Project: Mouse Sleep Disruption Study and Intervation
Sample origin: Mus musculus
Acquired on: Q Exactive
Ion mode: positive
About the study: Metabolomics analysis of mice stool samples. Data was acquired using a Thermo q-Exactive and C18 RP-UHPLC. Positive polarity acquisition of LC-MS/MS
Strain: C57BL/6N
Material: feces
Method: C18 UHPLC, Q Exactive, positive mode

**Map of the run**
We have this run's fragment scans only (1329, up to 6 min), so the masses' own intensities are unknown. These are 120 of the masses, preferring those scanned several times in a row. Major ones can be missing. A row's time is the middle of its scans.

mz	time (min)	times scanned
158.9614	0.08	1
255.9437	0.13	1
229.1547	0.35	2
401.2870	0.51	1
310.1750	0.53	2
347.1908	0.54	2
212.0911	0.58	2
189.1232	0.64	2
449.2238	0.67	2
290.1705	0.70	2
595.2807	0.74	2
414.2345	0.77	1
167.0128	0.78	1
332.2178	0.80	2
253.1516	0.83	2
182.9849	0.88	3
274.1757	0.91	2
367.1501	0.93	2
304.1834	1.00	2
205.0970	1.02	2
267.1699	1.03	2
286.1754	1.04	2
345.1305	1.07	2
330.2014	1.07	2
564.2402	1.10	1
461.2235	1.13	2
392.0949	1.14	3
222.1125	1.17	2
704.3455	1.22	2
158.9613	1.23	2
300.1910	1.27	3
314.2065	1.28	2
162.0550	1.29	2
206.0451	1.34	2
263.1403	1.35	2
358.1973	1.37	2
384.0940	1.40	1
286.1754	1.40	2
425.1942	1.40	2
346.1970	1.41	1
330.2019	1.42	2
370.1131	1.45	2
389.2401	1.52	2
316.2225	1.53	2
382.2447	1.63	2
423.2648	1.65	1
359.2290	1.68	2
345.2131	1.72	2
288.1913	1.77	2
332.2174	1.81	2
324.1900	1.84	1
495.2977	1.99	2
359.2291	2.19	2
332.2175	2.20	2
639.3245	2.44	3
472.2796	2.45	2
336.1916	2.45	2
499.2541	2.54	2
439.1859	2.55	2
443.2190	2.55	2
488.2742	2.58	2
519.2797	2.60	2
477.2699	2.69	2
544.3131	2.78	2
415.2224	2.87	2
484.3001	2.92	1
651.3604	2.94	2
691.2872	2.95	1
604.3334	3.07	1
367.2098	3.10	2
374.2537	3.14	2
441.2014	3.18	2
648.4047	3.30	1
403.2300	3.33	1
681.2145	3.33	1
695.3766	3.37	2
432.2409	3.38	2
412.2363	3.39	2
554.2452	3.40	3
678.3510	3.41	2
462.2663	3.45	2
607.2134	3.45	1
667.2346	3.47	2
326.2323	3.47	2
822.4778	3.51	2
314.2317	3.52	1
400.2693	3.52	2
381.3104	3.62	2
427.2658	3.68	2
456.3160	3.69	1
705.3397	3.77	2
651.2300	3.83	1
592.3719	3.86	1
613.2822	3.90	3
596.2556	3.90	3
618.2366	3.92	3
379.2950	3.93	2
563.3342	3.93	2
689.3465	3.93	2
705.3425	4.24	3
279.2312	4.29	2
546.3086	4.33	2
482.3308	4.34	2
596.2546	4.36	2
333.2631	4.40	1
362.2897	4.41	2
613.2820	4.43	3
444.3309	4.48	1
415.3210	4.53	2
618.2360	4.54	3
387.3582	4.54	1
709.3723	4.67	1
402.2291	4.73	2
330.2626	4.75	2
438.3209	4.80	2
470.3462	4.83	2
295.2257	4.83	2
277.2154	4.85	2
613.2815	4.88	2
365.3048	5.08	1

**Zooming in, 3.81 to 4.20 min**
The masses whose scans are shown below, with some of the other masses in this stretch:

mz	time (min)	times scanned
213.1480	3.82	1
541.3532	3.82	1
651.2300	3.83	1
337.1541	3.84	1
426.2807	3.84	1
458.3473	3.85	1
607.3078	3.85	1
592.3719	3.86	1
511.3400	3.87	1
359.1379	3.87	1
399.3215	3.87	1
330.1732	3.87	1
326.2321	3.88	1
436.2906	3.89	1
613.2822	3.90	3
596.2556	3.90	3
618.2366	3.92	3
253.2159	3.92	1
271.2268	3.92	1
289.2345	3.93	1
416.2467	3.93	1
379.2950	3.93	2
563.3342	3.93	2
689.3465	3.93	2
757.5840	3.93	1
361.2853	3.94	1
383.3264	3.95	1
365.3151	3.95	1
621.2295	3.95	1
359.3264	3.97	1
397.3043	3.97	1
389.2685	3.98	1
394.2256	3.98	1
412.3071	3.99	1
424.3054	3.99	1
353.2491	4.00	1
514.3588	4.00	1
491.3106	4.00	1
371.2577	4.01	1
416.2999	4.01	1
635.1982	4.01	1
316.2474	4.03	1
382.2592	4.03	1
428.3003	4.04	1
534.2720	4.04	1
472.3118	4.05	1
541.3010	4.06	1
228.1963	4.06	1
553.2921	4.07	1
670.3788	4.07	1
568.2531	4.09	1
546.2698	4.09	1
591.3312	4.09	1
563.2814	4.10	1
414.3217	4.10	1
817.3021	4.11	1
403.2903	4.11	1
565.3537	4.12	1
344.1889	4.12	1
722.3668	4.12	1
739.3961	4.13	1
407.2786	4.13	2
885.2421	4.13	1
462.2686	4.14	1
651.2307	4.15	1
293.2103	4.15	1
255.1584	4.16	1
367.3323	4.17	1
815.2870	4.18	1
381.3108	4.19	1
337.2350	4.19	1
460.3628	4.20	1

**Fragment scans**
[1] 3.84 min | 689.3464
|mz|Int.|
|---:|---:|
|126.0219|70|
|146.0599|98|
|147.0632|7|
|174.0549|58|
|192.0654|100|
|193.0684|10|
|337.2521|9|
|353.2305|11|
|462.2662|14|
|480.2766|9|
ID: Unknown.

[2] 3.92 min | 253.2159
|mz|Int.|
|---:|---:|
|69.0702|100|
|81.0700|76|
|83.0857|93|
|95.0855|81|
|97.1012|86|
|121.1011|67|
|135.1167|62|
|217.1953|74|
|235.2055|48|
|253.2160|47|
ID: The ion is C16H29O2+. Confidence 1.00. Class: Fatty Acyls.
Peak assignments:
  m/z 253.2160 precursor
  m/z 235.2055 C16H27O+ (loss of H2O)
  m/z 217.1953 C16H25+ (loss of 2 H2O)
  m/z 135.1167 C10H15+ (loss of C6H14O2)
  m/z 121.1011 C9H13+ (loss of C7H16O2)
  m/z 97.1012 C7H13+ (loss of C9H16O2)
  m/z 95.0855 C7H11+ (loss of C9H18O2)
  m/z 83.0857 C6H11+ (loss of C10H18O2)
  m/z 81.0700 C6H9+ (loss of C10H20O2)
  m/z 69.0702 C5H9+ (loss of C11H20O2)

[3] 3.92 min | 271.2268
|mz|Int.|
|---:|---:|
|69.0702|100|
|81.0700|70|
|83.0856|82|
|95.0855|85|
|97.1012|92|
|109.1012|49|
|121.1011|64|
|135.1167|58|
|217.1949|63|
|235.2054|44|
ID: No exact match. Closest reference: 16-hydroxypalmitic acid, O=C(O)CCCCCCCCCCCCCCCO ([M+H]+ 273.2424), shifted by -2.0157 (-H2). So [M+H]+ of C16H30O3. Reads as two fewer hydrogens (one more ring or double bond). The link is tentative.
Peak assignments:
  m/z 235.2054 C16H27O+ (loss of 2 H2O)
  m/z 217.1949 C16H25+ (loss of 3 H2O)
  m/z 135.1167 C10H15+
  m/z 121.1011 C9H13+
  m/z 109.1012 C8H13+ (loss of C8H18O3)
  m/z 97.1012 C7H13+ (loss of C9H18O3)
  m/z 95.0855 C7H11+ (loss of C9H20O3)
  m/z 83.0856 C6H11+ (loss of C10H20O3)
  m/z 81.0700 C6H9+ (loss of C10H22O3)
  m/z 69.0702 C5H9+

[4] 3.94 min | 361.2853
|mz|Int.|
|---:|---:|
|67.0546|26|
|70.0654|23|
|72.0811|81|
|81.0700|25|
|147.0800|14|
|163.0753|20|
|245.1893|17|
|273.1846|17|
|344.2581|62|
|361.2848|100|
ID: The ion is C22H37N2O2+. Confidence 0.99.
Peak assignments:
  m/z 361.2848 precursor
  m/z 344.2581 C22H34NO2+ (loss of NH3)
  m/z 273.1846 C18H25O2+ (loss of C4H12N2)
  m/z 245.1893 C17H25O+ (loss of C5H12N2O)
  m/z 163.0753 C10H11O2+ (loss of C12H26N2)
  m/z 147.0800 C10H11O+
  m/z 81.0700 C6H9+
  m/z 72.0811 C4H10N+
  m/z 70.0654 C4H8N+
  m/z 67.0546 C5H7+

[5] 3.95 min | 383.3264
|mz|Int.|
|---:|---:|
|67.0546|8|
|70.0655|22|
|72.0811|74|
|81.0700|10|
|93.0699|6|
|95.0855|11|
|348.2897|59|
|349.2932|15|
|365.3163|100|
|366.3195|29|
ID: Likely formula C22H42N2O3 ([M+H]+, ion C22H43N2O3+). Confidence 0.97.
Peak assignments:
  m/z 365.3163 C22H41N2O2+ (loss of H2O)
  m/z 348.2897 C22H38NO2+ (loss of H2O + NH3)
  m/z 95.0855 C7H11+
  m/z 93.0699 C7H9+
  m/z 81.0700 C6H9+
  m/z 72.0811 C4H10N+
  m/z 70.0655 C4H8N+
  m/z 67.0546 C5H7+

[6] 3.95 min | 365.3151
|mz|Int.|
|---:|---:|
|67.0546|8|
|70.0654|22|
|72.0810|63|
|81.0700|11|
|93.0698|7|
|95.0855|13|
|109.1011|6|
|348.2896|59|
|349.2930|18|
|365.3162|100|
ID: Comes out with scan 5, and the two masses fit one molecule, C22H42N2O3, as [M+H]+ there and [M+H-H2O]+ here. The ion is then C22H41N2O2+.
Peak assignments:
  m/z 365.3162 precursor
  m/z 348.2896 C22H38NO2+ (loss of NH3)
  m/z 109.1011 C8H13+
  m/z 95.0855 C7H11+
  m/z 93.0698 C7H9+
  m/z 81.0700 C6H9+
  m/z 72.0810 C4H10N+
  m/z 70.0654 C4H8N+
  m/z 67.0546 C5H7+

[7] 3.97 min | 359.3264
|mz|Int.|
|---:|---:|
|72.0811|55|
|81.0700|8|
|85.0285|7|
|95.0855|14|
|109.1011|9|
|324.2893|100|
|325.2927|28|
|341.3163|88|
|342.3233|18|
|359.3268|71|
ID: Likely formula C20H42N2O3 ([M+H]+, ion C20H43N2O3+). Confidence 0.99.
Chance of each structure for C20H42N2O3 [M+H]+:
  NCCCCNC(=O)CCCCCCCCC(O)CCCCCCO (in silico): 0.09
  NCCCCNC(=O)CCCCCCCC(O)CCCCCCCO (in silico): 0.07
  other: 0.84
Peak assignments:
  m/z 359.3268 precursor
  m/z 341.3163 C20H41N2O2+ (loss of H2O)
  m/z 324.2893 C20H38NO2+ (loss of H2O + NH3)
  m/z 109.1011 C8H13+
  m/z 95.0855 C7H11+
  m/z 85.0285 C4H5O2+
  m/z 81.0700 C6H9+
  m/z 72.0811 C4H10N+

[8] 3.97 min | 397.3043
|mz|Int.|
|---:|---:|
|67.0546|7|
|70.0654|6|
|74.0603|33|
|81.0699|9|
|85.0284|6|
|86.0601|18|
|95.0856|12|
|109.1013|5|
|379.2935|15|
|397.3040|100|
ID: Likely formula C22H40N2O4 ([M+H]+, ion C22H41N2O4+). Confidence 0.75.
Peak assignments:
  m/z 397.3040 precursor
  m/z 379.2935 C22H39N2O3+ (loss of H2O)
  m/z 109.1013 C8H13+
  m/z 95.0856 C7H11+
  m/z 86.0601 C4H8NO+
  m/z 85.0284 C4H5O2+
  m/z 81.0699 C6H9+
  m/z 74.0603 C3H8NO+
  m/z 70.0654 C4H8N+
  m/z 67.0546 C5H7+

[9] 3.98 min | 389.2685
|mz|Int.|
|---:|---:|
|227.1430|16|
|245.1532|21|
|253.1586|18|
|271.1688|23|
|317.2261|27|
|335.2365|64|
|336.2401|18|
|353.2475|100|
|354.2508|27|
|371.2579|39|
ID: The ion is C24H37O4+. Confidence 1.00. Class: Steroids and steroid derivatives.
Peak assignments:
  m/z 371.2579 C24H35O3+ (loss of H2O)
  m/z 353.2475 C24H33O2+ (loss of 2 H2O)
  m/z 335.2365 C24H31O+ (loss of 3 H2O)
  m/z 317.2261 C24H29+
  m/z 271.1688 C18H23O2+ (loss of C6H14O2)
  m/z 245.1532 C16H21O2+ (loss of C8H16O2)
  m/z 227.1430 C16H19O+ (loss of C8H18O3)

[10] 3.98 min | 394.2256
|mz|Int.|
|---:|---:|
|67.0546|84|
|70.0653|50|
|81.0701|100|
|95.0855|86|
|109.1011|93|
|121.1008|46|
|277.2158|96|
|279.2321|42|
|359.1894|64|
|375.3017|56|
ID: The ion is C18H36NO6S+. Confidence 0.97.
Peak assignments:
  m/z 359.1894 C18H31O5S+ (loss of H2O + NH3)
  m/z 121.1008 C9H13+
  m/z 109.1011 C8H13+
  m/z 95.0855 C7H11+
  m/z 81.0701 C6H9+
  m/z 67.0546 C5H7+

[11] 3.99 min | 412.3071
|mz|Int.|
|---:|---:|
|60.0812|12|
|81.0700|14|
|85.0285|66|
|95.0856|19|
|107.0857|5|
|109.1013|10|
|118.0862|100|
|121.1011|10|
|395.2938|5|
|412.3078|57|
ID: Lipid: CAR 16:2;O (C23H41NO5, [M+H]+). The places of the oxygens and of any double bond are not determined.
Peak assignments:
  m/z 412.3078 precursor
  m/z 121.1011 C9H13+
  m/z 118.0862 C5H12NO2+
  m/z 109.1013 C8H13+
  m/z 107.0857 C8H11+
  m/z 95.0856 C7H11+
  m/z 85.0285 C4H5O2+
  m/z 81.0700 C6H9+
  m/z 60.0812 C3H10N+

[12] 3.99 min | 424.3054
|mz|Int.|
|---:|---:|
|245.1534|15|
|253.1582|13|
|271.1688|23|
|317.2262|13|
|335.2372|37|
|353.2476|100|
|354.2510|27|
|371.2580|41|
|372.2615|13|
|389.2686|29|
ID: Tentatively 7-Ketodeoxycholic acid, CC(CCC(=O)O)C1CCC2C3C(=O)CC4CC(O)CCC4(C)C3CC(O)C12C (C24H38O5, [M+NH4]+). Confidence 0.66. Class: Steroids and steroid derivatives.
Chance of each structure for C24H38O5 [M+NH4]+:
  7-Ketodeoxycholic acid, CC(CCC(=O)O)C1CCC2C3C(=O)CC4CC(O)CCC4(C)C3CC(O)C12C: 0.66
  other: 0.34
Peak assignments:
  m/z 389.2686 C24H37O4+ (loss of H2O + NH3)
  m/z 371.2580 C24H35O3+ (loss of 2 H2O + NH3)
  m/z 353.2476 C24H33O2+
  m/z 335.2372 C24H31O+

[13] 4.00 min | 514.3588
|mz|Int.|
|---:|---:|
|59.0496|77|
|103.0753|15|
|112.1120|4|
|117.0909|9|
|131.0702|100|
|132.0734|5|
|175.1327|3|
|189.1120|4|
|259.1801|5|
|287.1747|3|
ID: Likely formula C24H48O10 ([M+NH4]+, ion C24H52NO10+). Confidence 0.98.
Chance of each structure for C24H48O10 [M+NH4]+:
  CC(O)COC(C)COC(C)COC(C)COC(C)COC(C)COC(C)COC(C)C(=O)O (in silico): 0.16
  CC(O)COC(C)COC(C)COC(C)C(=O)OC(C)COC(C)COC(C)COC(C)CO: 0.08
  CC(O)COC(C)COC(C)COC(C)COC(C)COC(C)COC(C)COCCC(=O)O: 0.04
  other: 0.72
Peak assignments:
  m/z 189.1120 C9H17O4+
  m/z 131.0702 C6H11O3+
  m/z 117.0909 C6H13O2+
  m/z 103.0753 C5H11O2+
  m/z 59.0496 C3H7O+

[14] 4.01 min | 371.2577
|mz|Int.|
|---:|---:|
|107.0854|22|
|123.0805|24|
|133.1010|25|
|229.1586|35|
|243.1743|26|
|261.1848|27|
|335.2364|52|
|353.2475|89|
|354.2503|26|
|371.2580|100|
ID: Elutes with scan 12, and together they fit one molecule, C24H38O5, as [M+NH4]+ there and [M+H-2H2O]+ here. The ion is then C24H35O3+.
Peak assignments:
  m/z 371.2580 precursor
  m/z 353.2475 C24H33O2+ (loss of H2O)
  m/z 335.2364 C24H31O+ (loss of 2 H2O)
  m/z 261.1848 C17H25O2+ (loss of C7H10O)
  m/z 243.1743 C17H23O+ (loss of C7H12O2)
  m/z 229.1586 C16H21O+ (loss of C8H14O2)
  m/z 133.1010 C10H13+
  m/z 123.0805 C8H11O+
  m/z 107.0854 C8H11+

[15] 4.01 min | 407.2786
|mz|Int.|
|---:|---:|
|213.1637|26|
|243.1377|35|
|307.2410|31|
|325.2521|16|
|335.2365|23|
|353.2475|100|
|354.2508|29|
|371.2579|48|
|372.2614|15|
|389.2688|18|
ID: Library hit: 3-alpha-7-beta-12-keto; C24H38O5; [M+H]+; CC(CCC(=O)O)C1CCC2C3C(O)CC4CC(O)CCC4(C)C3CC(=O)C12C. (Lipids and lipid-like molecules > Steroids and steroid derivatives).
Peak assignments:
  m/z 389.2688 C24H37O4+ (loss of H2O)
  m/z 371.2579 C24H35O3+ (loss of 2 H2O)
  m/z 353.2475 C24H33O2+ (loss of 3 H2O)
  m/z 335.2365 C24H31O+
  m/z 325.2521 C23H33O+
  m/z 307.2410 C23H31+
  m/z 213.1637 C16H21+ (loss of C8H18O5)

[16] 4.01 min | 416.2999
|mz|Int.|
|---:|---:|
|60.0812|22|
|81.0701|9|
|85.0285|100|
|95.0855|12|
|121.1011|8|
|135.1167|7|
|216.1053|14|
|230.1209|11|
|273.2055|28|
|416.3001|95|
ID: CAR 15:1;O2, C22H41NO6, [M+H]+; acylcarnitine by its class-specific fragments. Only the carbons, unsaturation and extra oxygens of the chain are known.
Peak assignments:
  m/z 416.3001 precursor
  m/z 273.2055 C15H29O4+ (loss of C7H13NO2)
  m/z 135.1167 C10H15+
  m/z 121.1011 C9H13+
  m/z 95.0855 C7H11+
  m/z 85.0285 C4H5O2+
  m/z 81.0701 C6H9+
  m/z 60.0812 C3H10N+

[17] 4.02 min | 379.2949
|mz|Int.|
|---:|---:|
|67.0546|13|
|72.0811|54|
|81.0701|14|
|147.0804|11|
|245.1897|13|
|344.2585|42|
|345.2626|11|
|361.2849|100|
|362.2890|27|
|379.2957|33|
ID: Elutes with scan 8, and together they fit one molecule, C22H40N2O4, as [M+H]+ there and [M+H-H2O]+ here. The ion is then C22H39N2O3+.
Peak assignments:
  m/z 379.2957 precursor
  m/z 361.2849 C22H37N2O2+ (loss of H2O)
  m/z 344.2585 C22H34NO2+ (loss of H2O + NH3)
  m/z 245.1897 C17H25O+ (loss of C5H14N2O2)
  m/z 147.0804 C10H11O+
  m/z 81.0701 C6H9+
  m/z 72.0811 C4H10N+
  m/z 67.0546 C5H7+

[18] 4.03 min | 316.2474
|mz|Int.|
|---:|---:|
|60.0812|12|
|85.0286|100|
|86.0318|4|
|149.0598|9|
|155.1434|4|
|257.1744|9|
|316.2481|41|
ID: CAR 10:0, C17H33NO4, [M+H]+ (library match). The spectrum gives chain length, not branching or attachment site. Belongs to acylcarnitine.
Peak assignments:
  m/z 316.2481 precursor
  m/z 257.1744 C14H25O4+ (loss of C3H9N)
  m/z 155.1434 C10H19O+ (loss of C7H15NO3)
  m/z 85.0286 C4H5O2+
  m/z 60.0812 C3H10N+

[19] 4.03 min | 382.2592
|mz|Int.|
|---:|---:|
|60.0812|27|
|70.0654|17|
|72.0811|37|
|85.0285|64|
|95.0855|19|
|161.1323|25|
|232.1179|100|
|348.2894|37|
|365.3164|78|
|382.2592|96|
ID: Fragments are those of a acylcarnitine. Mass fits CAR 14:3;O, C21H35NO5, as [M+H]+. The places of the oxygens and of any double bond are not determined.
Peak assignments:
  m/z 382.2592 precursor
  m/z 232.1179 C10H18NO5+ (loss of C11H18)
  m/z 161.1323 C12H17+
  m/z 95.0855 C7H11+
  m/z 85.0285 C4H5O2+
  m/z 72.0811 C4H10N+
  m/z 70.0654 C4H8N+
  m/z 60.0812 C3H10N+

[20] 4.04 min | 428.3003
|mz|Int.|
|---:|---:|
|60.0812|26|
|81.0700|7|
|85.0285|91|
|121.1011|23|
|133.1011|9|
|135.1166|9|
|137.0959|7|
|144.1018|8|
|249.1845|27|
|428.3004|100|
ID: [M+H]+ of CAR 16:2;O2, C23H41NO6 (rule-based lipid annotation).
Peak assignments:
  m/z 428.3004 precursor
  m/z 249.1845 C16H25O2+ (loss of C7H17NO4)
  m/z 144.1018 C7H14NO2+
  m/z 137.0959 C9H13O+
  m/z 135.1166 C10H15+
  m/z 133.1011 C10H13+
  m/z 121.1011 C9H13+
  m/z 85.0285 C4H5O2+
  m/z 81.0700 C6H9+
  m/z 60.0812 C3H10N+

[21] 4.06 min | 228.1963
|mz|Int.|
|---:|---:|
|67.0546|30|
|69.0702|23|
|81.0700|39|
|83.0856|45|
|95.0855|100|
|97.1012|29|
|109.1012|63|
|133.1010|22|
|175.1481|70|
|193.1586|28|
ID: The ion is C13H26NO2+. Confidence 1.00. Class: Fatty Acyls.
Peak assignments:
  m/z 193.1586 C13H21O+ (loss of H2O + NH3)
  m/z 175.1481 C13H19+ (loss of 2 H2O + NH3)
  m/z 133.1010 C10H13+
  m/z 109.1012 C8H13+ (loss of C5H13NO2)
  m/z 97.1012 C7H13+ (loss of C6H13NO2)
  m/z 95.0855 C7H11+ (loss of C6H15NO2)
  m/z 83.0856 C6H11+ (loss of C7H15NO2)
  m/z 81.0700 C6H9+ (loss of C7H17NO2)
  m/z 69.0702 C5H9+ (loss of C8H17NO2)
  m/z 67.0546 C5H7+ (loss of C8H19NO2)

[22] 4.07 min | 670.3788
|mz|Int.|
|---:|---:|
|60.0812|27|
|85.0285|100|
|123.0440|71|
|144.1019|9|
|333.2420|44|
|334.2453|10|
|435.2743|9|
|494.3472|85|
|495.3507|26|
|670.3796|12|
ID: Likely formula C34H55NO12 ([M+H]+, ion C34H56NO12+). Confidence 0.92. Class: Fatty Acyls.
Chance of each structure for C34H55NO12 [M+H]+:
  C[N+](C)(C)CC(CC(=O)[O-])OC(=O)CCCCCCCCCCCCCCc1cc(O)cc(OC2OC(C(=O)O)C(O)C(O)C2O)c1 (in silico): 0.22
  other: 0.78
Peak assignments:
  m/z 670.3796 precursor
  m/z 494.3472 C28H48NO6+ (loss of C6H8O6)
  m/z 435.2743 C25H39O6+
  m/z 333.2420 C21H33O3+
  m/z 144.1019 C7H14NO2+
  m/z 123.0440 C7H7O2+
  m/z 85.0285 C4H5O2+
  m/z 60.0812 C3H10N+

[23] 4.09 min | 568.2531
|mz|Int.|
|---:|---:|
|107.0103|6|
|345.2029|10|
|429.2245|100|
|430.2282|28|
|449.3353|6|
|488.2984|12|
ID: Likely formula C26H43NO9S ([M+Na]+, ion C26H43NNaO9S+). This ion alone may not settle the call. Confidence 0.90.
Peak assignments:
  m/z 488.2984 C26H43NNaO6+ (loss of SO3)
  m/z 345.2029 C19H30NaO4+
  m/z 107.0103 C4H4NaO2+

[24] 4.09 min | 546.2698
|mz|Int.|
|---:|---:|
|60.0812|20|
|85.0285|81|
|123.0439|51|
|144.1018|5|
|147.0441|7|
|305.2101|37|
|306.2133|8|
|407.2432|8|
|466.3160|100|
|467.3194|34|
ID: Comes out with scan 23, and the two masses fit one molecule, C26H43NO9S, as [M+Na]+ there and [M+H]+ here. That would make the ion C26H44NO9S+.
Chance of each structure for C26H43NO9S [M+H]+:
  C[N+](C)(C)CC(CC(=O)[O-])OC(=O)CCCCCCCCCCCCc1cc(O)cc(OS(=O)(=O)O)c1 (in silico): 0.22
  other: 0.78
Peak assignments:
  m/z 466.3160 C26H44NO6+ (loss of SO3)
  m/z 305.2101 C19H29O3+
  m/z 147.0441 C9H7O2+
  m/z 144.1018 C7H14NO2+
  m/z 123.0439 C7H7O2+
  m/z 85.0285 C4H5O2+
  m/z 60.0812 C3H10N+

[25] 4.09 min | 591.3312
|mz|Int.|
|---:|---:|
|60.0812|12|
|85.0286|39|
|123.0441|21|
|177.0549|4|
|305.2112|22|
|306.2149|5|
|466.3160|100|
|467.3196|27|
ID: Small ions: 85.0286 C4H5O2+, 60.0812 C3H10N+. Possible markers: 85.0286 (the acylcarnitine marker).

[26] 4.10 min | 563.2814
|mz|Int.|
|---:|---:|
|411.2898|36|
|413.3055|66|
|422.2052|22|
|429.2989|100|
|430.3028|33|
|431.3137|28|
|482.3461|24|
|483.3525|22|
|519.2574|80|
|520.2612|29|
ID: Tentative composition C29H40N4NaO6+. This ion alone may not settle the call. Confidence 0.70.
Peak assignments:
  m/z 431.3137 C26H40N4Na+ (loss of C3O6)
  m/z 411.2898 C27H39O3+ (loss of C2HN4NaO3)

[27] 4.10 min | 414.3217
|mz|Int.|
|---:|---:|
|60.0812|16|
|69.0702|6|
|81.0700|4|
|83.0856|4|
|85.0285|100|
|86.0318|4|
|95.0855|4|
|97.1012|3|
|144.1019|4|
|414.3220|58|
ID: Lipid: CAR 16:1;O (C23H43NO5, [M+H]+).
Peak assignments:
  m/z 414.3220 precursor
  m/z 144.1019 C7H14NO2+
  m/z 95.0855 C7H11+
  m/z 85.0285 C4H5O2+
  m/z 83.0856 C6H11+
  m/z 81.0700 C6H9+
  m/z 69.0702 C5H9+
  m/z 60.0812 C3H10N+

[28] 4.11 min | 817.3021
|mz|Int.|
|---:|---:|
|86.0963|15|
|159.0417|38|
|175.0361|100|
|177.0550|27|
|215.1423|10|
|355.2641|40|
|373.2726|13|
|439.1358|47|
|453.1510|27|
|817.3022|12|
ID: Small ions: 86.0963 C5H12N+. Possible markers: 86.0963 (leucine or isoleucine immonium).

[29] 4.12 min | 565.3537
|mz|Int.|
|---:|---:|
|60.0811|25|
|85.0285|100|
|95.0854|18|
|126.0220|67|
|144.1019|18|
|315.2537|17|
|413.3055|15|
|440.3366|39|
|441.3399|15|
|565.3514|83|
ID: Likely formula C27H52N2O8S ([M+H]+, ion C27H53N2O8S+). Confidence 0.93. Class: Fatty Acyls.
Chance of each structure for C27H52N2O8S [M+H]+:
  C[N+](C)(C)CC(CC(=O)[O-])OC(=O)CCCCCCCCCCCCCCCCC(=O)NCCS(=O)(=O)O (in silico): 0.22
  other: 0.78
Peak assignments:
  m/z 565.3514 precursor
  m/z 440.3366 C25H46NO5+ (loss of C2H7NO3S)
  m/z 413.3055 C24H45O3S+ (loss of C3H8N2O5)
  m/z 315.2537 C18H35O4+
  m/z 144.1019 C7H14NO2+
  m/z 126.0220 C2H8NO3S+
  m/z 95.0854 C7H11+
  m/z 85.0285 C4H5O2+
  m/z 60.0811 C3H10N+

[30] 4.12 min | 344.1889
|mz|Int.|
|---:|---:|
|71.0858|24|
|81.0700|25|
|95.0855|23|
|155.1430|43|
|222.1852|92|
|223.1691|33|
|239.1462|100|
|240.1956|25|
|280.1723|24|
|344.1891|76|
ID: Likely formula C17H29NO4S ([M+H]+, ion C17H30NO4S+). Confidence 0.78. Class: Carboxylic acids and derivatives.
Peak assignments:
  m/z 344.1891 precursor
  m/z 280.1723 C16H26NOS+ (loss of CH2O2 + H2O)
  m/z 240.1956 C14H26NO2+ (loss of C3H4O2S)
  m/z 239.1462 C14H23OS+ (loss of C3H7NO3)
  m/z 223.1691 C14H23O2+ (loss of C3H7NO2S)
  m/z 222.1852 C14H24NO+ (loss of C3H6O3S)
  m/z 155.1430 C10H19O+ (loss of C7H11NO3S)
  m/z 95.0855 C7H11+
  m/z 81.0700 C6H9+
  m/z 71.0858 C5H11+

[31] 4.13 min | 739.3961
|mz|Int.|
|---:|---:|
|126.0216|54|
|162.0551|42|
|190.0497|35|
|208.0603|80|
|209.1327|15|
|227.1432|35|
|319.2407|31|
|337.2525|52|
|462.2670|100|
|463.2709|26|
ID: No annotation.

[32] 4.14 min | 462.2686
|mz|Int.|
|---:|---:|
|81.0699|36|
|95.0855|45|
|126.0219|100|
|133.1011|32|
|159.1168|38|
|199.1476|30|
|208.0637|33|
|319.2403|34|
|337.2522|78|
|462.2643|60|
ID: Tentative composition C26H40NO4S+. Confidence 0.64.
Peak assignments:
  m/z 462.2643 precursor
  m/z 337.2522 C24H33O+ (loss of C2H7NO3S)
  m/z 319.2403 C24H31+
  m/z 208.0637 C7H14NO4S+
  m/z 199.1476 C15H19+
  m/z 159.1168 C12H15+
  m/z 133.1011 C10H13+
  m/z 126.0219 C2H8NO3S+
  m/z 95.0855 C7H11+
  m/z 81.0699 C6H9+

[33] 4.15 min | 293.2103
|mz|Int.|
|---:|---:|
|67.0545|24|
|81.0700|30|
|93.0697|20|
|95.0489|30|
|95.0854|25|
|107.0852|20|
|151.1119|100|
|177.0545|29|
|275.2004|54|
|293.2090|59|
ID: The ion is C18H29O3+. Confidence 1.00.
Peak assignments:
  m/z 293.2090 precursor
  m/z 275.2004 C18H27O2+ (loss of H2O)
  m/z 151.1119 C10H15O+ (loss of C8H14O2)
  m/z 107.0852 C8H11+ (loss of C10H18O3)
  m/z 95.0854 C7H11+ (loss of C11H18O3)
  m/z 95.0489 C6H7O+ (loss of C12H22O2)
  m/z 93.0697 C7H9+
  m/z 81.0700 C6H9+
  m/z 67.0545 C5H7+

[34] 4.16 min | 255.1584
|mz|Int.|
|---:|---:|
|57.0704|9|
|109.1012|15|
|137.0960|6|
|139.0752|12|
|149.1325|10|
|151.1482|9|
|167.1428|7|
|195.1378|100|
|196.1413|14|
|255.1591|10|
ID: Likely formula C14H22O4 ([M+H]+, ion C14H23O4+). Confidence 0.90.
Peak assignments:
  m/z 255.1591 precursor
  m/z 195.1378 C12H19O2+ (loss of C2H4O2)
  m/z 167.1428 C11H19O+ (loss of C3H4O3)
  m/z 151.1482 C11H19+ (loss of C3H4O4)
  m/z 149.1325 C11H17+ (loss of C3H6O4)
  m/z 139.0752 C8H11O2+ (loss of C6H12O2)
  m/z 137.0960 C9H13O+ (loss of C5H10O3)
  m/z 109.1012 C8H13+ (loss of C6H10O4)
  m/z 57.0704 C4H9+ (loss of C10H14O4)

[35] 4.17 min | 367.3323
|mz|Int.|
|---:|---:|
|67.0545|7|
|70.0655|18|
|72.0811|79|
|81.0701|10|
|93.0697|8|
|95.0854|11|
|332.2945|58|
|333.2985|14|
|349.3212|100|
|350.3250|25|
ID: The ion is C22H43N2O2+. Confidence 0.99.
Peak assignments:
  m/z 349.3212 C22H41N2O+ (loss of H2O)
  m/z 332.2945 C22H38NO+ (loss of H2O + NH3)
  m/z 95.0854 C7H11+
  m/z 93.0697 C7H9+
  m/z 81.0701 C6H9+
  m/z 72.0811 C4H10N+
  m/z 70.0655 C4H8N+
  m/z 67.0545 C5H7+

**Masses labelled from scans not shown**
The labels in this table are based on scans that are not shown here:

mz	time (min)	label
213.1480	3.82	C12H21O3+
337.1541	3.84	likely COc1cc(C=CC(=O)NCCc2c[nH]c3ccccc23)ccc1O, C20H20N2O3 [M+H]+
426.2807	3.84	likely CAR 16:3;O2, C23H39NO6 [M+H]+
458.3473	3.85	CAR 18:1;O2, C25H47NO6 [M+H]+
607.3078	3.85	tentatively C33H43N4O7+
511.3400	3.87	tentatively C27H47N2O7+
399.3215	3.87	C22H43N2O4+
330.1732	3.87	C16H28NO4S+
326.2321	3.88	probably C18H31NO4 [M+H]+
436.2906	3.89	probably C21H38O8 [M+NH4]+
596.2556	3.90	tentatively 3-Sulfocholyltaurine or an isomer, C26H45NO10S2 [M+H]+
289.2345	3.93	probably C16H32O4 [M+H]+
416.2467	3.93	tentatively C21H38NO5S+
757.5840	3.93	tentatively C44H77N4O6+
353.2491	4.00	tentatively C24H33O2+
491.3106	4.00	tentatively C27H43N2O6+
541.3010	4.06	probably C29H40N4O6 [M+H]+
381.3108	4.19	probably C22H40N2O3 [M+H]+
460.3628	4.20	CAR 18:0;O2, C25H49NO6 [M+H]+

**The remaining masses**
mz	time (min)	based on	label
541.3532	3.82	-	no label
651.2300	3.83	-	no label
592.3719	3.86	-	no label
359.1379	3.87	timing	probably [M+Na]+ of the molecule that gives 337.1541 (likely COc1cc(C=CC(=O)NCCc2c[nH]c3ccccc23)ccc1O)
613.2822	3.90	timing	probably [M+NH4]+ of the molecule that gives 596.2556 (tentatively 3-Sulfocholyltaurine or an isomer)
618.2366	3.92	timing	probably [M+Na]+ of the molecule that gives 596.2556 (tentatively 3-Sulfocholyltaurine or an isomer)
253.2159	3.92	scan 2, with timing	probably [M+H-H2O]+ of the molecule that gives 271.2268 (C16H30O3)
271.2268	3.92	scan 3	probably C16H30O3 [M+H]+
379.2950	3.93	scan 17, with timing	probably [M+H-H2O]+ of the molecule that gives 397.3043 (C22H40N2O4)
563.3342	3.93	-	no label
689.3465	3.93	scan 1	no label
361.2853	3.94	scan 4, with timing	probably [M+H-2H2O]+ of the molecule that gives 397.3043 (C22H40N2O4)
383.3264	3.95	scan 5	probably C22H42N2O3 [M+H]+
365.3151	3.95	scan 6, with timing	probably [M+H-H2O]+ of the molecule that gives 383.3264 (C22H42N2O3)
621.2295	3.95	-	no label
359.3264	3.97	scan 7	probably C20H42N2O3 [M+H]+
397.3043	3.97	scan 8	probably C22H40N2O4 [M+H]+
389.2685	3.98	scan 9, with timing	probably [M+H-H2O]+ of the molecule that gives 424.3054 (tentatively 7-Ketodeoxycholic acid)
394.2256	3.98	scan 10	C18H36NO6S+
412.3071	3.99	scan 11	CAR 16:2;O, C23H41NO5 [M+H]+
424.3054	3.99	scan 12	tentatively 7-Ketodeoxycholic acid, C24H38O5 [M+NH4]+
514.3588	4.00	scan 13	probably C24H48O10 [M+NH4]+
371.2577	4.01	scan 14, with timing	probably [M+H-2H2O]+ of the molecule that gives 424.3054 (tentatively 7-Ketodeoxycholic acid)
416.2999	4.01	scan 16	CAR 15:1;O2, C22H41NO6 [M+H]+
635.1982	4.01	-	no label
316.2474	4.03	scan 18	putatively CAR 10:0, C17H33NO4 [M+H]+
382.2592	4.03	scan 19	CAR 14:3;O, C21H35NO5 [M+H]+
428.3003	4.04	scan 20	CAR 16:2;O2, C23H41NO6 [M+H]+
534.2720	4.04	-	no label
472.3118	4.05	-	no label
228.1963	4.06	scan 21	C13H26NO2+
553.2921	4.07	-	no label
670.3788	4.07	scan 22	probably C34H55NO12 [M+H]+
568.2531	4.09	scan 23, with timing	probably [M+Na]+ of the molecule that gives 546.2698 (C26H43NO9S)
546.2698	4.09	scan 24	probably C26H43NO9S [M+H]+
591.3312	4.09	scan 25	no label
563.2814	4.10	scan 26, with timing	probably [M+Na]+ of the molecule that gives 541.3010 (C29H40N4O6)
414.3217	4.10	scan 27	CAR 16:1;O, C23H43NO5 [M+H]+
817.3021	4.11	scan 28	no label
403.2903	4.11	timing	probably [M+Na]+ of the molecule that gives 381.3108 (C22H40N2O3)
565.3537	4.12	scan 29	probably C27H52N2O8S [M+H]+
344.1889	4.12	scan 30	probably C17H29NO4S [M+H]+
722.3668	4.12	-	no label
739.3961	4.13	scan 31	no label
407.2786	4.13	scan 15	putatively 3-alpha-7-beta-12-keto, C24H38O5 [M+H]+
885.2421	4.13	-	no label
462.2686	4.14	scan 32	tentatively C26H40NO4S+
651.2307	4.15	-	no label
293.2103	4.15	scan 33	C18H29O3+
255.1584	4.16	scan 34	probably C14H22O4 [M+H]+
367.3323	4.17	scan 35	C22H43N2O2+
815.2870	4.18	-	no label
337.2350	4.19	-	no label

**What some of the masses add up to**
- At 3.84 min, 2 masses probably come from one molecule, likely COc1cc(C=CC(=O)NCCc2c[nH]c3ccccc23)ccc1O (C20H20N2O3): 337.1541 [M+H]+ and 359.1379 [M+Na]+.
- At 3.90 min, 3 masses probably come from one molecule, tentatively 3-Sulfocholyltaurine or an isomer (C26H45NO10S2): 596.2556 [M+H]+, 618.2366 [M+Na]+ and 613.2822 [M+NH4]+.
- At 3.92 min, 2 masses probably come from one molecule, C16H30O3: 271.2268 [M+H]+ and 253.2159 [M+H-H2O]+.
- At 3.95 min, 2 masses probably come from one molecule, C22H42N2O3: 383.3264 [M+H]+ and 365.3151 [M+H-H2O]+.
- At 3.97 min, 3 masses probably come from one molecule, C22H40N2O4: 397.3043 [M+H]+, 379.2950 [M+H-H2O]+ and 361.2853 [M+H-2H2O]+.
- At 3.99 min, 3 masses probably come from one molecule, tentatively 7-Ketodeoxycholic acid (C24H38O5): 424.3054 [M+NH4]+, 389.2685 [M+H-H2O]+ and 371.2577 [M+H-2H2O]+.
- At 4.06 min, 2 masses probably come from one molecule, C29H40N4O6: 541.3010 [M+H]+ and 563.2814 [M+Na]+.
- At 4.09 min, 2 masses probably come from one molecule, C26H43NO9S: 546.2698 [M+H]+ and 568.2531 [M+Na]+.
- At 4.19 min, 2 masses probably come from one molecule, C22H40N2O3: 381.3108 [M+H]+ and 403.2903 [M+Na]+.